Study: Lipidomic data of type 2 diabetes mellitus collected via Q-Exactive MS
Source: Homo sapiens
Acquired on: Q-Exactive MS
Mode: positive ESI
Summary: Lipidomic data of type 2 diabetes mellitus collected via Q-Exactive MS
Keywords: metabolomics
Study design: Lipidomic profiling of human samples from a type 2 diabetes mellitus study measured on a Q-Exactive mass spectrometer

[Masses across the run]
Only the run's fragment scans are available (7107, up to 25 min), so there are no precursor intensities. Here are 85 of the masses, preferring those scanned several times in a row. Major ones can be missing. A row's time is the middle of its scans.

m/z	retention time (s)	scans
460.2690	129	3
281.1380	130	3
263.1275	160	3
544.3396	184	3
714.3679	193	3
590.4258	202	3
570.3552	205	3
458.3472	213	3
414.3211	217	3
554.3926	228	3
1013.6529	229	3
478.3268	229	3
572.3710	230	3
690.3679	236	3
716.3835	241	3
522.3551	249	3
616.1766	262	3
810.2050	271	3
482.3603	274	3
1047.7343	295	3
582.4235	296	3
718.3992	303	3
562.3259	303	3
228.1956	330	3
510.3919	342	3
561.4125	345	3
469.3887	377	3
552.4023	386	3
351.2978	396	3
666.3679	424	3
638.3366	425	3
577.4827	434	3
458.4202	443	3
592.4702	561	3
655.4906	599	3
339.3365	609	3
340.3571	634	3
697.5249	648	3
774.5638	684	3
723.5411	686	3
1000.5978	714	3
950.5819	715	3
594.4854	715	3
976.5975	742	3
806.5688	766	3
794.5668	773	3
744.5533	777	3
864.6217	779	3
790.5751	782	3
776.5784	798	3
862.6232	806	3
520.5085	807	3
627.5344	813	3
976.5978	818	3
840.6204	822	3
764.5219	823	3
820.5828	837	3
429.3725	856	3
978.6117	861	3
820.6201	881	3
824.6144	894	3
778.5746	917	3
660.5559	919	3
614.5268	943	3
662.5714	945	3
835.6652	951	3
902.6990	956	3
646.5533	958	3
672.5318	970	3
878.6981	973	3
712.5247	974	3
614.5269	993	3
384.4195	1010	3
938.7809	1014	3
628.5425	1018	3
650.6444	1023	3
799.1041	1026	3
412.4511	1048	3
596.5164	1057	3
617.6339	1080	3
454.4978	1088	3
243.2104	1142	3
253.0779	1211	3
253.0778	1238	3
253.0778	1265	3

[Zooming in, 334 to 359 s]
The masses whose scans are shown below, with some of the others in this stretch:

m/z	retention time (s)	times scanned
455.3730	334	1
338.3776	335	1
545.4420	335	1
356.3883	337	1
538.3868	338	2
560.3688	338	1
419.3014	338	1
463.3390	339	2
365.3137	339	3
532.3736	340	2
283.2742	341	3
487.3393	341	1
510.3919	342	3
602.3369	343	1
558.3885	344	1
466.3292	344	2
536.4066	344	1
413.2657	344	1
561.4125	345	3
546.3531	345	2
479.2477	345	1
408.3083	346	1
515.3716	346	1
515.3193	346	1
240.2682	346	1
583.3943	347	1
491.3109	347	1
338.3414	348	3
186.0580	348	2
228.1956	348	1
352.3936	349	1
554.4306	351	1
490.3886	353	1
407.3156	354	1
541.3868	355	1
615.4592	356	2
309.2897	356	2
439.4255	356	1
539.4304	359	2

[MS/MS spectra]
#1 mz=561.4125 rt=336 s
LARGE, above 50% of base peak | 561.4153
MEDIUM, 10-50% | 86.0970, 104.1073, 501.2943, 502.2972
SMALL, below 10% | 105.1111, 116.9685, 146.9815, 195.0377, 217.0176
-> Small ions: 104.1073 C5H14NO+, 86.0970 C5H12N+.

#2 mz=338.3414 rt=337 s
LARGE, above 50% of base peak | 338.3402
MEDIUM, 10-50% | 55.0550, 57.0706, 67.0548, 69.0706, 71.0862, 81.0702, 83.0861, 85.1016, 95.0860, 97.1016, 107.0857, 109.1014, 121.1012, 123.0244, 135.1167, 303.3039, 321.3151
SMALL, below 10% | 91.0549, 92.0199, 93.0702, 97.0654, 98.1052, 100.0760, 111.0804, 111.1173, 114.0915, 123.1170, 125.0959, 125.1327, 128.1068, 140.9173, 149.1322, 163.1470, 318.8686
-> Precursor loses NH3 to 321.3151. A weak lead: FA 22:1 amide, C22H43NO, [M+H]+. Confidence 0.57.

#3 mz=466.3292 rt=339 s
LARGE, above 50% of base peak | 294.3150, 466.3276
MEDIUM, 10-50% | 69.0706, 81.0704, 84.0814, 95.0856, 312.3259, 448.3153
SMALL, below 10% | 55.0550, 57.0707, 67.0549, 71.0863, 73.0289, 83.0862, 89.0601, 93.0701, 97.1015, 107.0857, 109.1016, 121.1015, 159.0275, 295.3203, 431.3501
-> Small ions: 95.0856 C7H11+, 84.0814 C5H10N+, 81.0704 C6H9+, 69.0706 C5H9+, 67.0549 C5H7+.

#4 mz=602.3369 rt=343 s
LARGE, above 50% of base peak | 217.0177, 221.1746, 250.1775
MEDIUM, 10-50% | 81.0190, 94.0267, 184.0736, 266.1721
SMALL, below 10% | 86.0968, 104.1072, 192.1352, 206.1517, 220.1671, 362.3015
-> Small ions: 104.1072 C5H14NO+, 86.0968 C5H12N+.

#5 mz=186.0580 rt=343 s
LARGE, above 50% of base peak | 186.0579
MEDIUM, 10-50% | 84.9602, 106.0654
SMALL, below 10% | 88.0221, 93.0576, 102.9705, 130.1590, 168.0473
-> Precursor loses H2O to 168.0473. Best ion formula, uncertain: C8H12NO2S+. Confidence 0.62.

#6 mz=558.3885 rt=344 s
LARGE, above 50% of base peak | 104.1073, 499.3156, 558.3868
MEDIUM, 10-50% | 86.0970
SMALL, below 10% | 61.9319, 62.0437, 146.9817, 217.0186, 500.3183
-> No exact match. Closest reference: LPC O-18:0 ([M+Na]+ 532.3737), shifted by +26.0157 (+C2H2). Likely C28H58NO6P, observed as [M+Na]+. Most simply C2H2 more (two carbons and a double bond), position undetermined.

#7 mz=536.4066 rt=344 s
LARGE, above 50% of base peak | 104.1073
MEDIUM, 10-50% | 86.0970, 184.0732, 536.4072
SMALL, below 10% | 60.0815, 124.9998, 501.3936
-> Comes out with scan 6, and together they fit one molecule, C28H58NO6P, as [M+Na]+ there and [M+H]+ here. Likely the lipid LPC O-20:1 (C28H58NO6P, [M+H]+). Confidence 0.83.

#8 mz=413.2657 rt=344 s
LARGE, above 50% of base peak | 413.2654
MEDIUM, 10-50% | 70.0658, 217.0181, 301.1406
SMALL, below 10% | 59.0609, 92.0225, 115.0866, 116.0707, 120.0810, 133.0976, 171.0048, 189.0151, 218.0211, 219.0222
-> Small ions: 120.0810 C8H10N+, 116.0707 C5H10NO2+, 115.0866 C5H11N2O+, 70.0658 C4H8N+, 59.0609 C2H7N2+.

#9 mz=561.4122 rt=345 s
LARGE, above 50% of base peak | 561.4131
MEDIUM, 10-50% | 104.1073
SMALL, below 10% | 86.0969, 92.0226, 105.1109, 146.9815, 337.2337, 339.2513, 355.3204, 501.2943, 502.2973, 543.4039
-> Small ions: 104.1073 C5H14NO+, 86.0969 C5H12N+.

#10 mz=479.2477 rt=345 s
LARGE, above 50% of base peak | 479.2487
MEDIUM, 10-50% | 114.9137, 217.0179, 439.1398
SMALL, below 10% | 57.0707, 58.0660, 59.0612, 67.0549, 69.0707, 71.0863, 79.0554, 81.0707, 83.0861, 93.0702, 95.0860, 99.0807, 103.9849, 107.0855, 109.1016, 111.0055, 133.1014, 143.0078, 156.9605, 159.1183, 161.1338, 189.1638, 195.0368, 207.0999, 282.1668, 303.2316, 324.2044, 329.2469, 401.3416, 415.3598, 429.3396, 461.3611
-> Small ions: 133.1014 C10H13+, 109.1016 C8H13+, 95.0860 C7H11+, 83.0861 C6H11+, 67.0549 C5H7+.

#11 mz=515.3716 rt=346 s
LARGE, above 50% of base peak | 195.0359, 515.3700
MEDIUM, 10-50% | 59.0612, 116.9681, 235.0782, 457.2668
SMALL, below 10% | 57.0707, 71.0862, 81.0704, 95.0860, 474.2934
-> Small ions: 95.0860 C7H11+, 71.0862 C5H11+.

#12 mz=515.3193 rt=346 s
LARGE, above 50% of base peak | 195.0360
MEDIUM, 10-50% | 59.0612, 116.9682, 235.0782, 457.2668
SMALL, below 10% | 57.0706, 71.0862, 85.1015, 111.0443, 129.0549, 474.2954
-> Small ions: 85.1015 C6H13+, 71.0862 C5H11+.

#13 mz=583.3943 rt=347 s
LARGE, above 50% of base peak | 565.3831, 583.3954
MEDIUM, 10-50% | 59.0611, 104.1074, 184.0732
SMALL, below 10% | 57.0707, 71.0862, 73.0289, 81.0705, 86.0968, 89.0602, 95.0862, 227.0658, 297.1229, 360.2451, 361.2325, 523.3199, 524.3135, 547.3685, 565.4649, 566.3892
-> Small ions: 104.1074 C5H14NO+, 89.0602 C4H9O2+, 86.0968 C5H12N+, 73.0289 C3H5O2+.

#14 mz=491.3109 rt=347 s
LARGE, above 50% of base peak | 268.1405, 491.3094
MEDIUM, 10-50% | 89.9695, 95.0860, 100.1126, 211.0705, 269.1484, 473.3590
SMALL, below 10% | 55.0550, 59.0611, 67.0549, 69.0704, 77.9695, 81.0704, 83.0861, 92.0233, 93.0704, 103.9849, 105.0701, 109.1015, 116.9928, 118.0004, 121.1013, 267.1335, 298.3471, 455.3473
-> Small ions: 109.1015 C8H13+, 100.1126 C6H14N+, 95.0860 C7H11+, 83.0861 C6H11+, 59.0611 C2H7N2+.

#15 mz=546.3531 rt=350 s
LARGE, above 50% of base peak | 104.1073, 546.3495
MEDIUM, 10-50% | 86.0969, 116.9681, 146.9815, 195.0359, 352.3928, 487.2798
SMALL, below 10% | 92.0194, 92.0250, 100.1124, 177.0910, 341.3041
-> Level 3: C26H54NO7P | [M+Na]+ | LPC 18:0 or isomer. The spectrum gives chain length, not branching or attachment site.

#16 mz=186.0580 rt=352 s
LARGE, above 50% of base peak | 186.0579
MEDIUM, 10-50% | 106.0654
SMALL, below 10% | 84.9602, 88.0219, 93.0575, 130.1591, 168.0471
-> Precursor loses H2O to 168.0471. Best ion formula, uncertain: C8H12NO2S+. Confidence 0.62.

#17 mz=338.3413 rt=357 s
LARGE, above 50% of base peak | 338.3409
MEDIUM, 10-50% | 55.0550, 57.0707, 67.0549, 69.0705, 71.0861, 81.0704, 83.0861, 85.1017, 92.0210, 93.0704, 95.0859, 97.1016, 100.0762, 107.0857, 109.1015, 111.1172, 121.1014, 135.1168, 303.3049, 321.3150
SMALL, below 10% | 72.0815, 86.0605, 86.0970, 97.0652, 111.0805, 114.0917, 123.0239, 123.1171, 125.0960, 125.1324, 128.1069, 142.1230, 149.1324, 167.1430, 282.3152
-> Precursor loses NH3 to 321.3150, H2O + NH3 to 303.3049. C22H44NO+; most likely C22H43NO as [M+H]+. No structure assigned. Confidence 0.92.

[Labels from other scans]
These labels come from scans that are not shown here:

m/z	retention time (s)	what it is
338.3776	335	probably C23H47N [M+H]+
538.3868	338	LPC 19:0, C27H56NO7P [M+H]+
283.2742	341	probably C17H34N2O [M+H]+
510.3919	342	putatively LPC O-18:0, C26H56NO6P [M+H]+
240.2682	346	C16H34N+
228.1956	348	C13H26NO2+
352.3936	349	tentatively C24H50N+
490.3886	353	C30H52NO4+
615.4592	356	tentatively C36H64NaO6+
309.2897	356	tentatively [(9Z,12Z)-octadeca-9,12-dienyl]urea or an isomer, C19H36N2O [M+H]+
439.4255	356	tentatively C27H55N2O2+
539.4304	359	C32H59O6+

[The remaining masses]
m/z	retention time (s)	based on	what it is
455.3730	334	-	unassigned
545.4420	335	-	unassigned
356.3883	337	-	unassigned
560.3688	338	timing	probably [M+Na]+ of the molecule that gives 538.3868 (LPC 19:0)
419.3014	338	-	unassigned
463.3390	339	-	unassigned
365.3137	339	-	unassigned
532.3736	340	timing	probably [M+Na]+ of the molecule that gives 510.3919 (putatively LPC O-18:0)
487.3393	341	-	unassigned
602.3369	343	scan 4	unassigned
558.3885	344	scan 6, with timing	probably [M+Na]+ of the molecule that gives 536.4066 (likely LPC O-20:1)
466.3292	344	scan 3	unassigned
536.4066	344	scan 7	likely LPC O-20:1, C28H58NO6P [M+H]+
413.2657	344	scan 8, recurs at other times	unassigned (perhaps background, or a peak's tail)
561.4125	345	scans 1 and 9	unassigned
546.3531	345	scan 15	tentatively LPC 18:0 or an isomer, C26H54NO7P [M+Na]+
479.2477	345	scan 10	unassigned
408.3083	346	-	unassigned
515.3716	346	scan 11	unassigned
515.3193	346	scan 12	unassigned
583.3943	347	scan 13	unassigned
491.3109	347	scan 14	unassigned
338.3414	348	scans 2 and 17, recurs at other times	tentatively FA 22:1 amide, C22H43NO [M+H]+, usually a lab contaminant (perhaps background, or a peak's tail)
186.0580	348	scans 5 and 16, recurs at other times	tentatively C8H12NO2S+ (perhaps background, or a peak's tail)
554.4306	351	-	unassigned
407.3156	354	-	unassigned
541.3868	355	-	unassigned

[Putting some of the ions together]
- At 338 s, 2 masses probably come from one molecule, LPC 19:0 (C27H56NO7P): 538.3868 [M+H]+ and 560.3688 [M+Na]+.
- At 342 s, 2 masses probably come from one molecule, putatively LPC O-18:0 (C26H56NO6P): 510.3919 [M+H]+ and 532.3736 [M+Na]+.
- At 344 s, 2 masses probably come from one molecule, likely LPC O-20:1 (C28H58NO6P): 536.4066 [M+H]+ and 558.3885 [M+Na]+.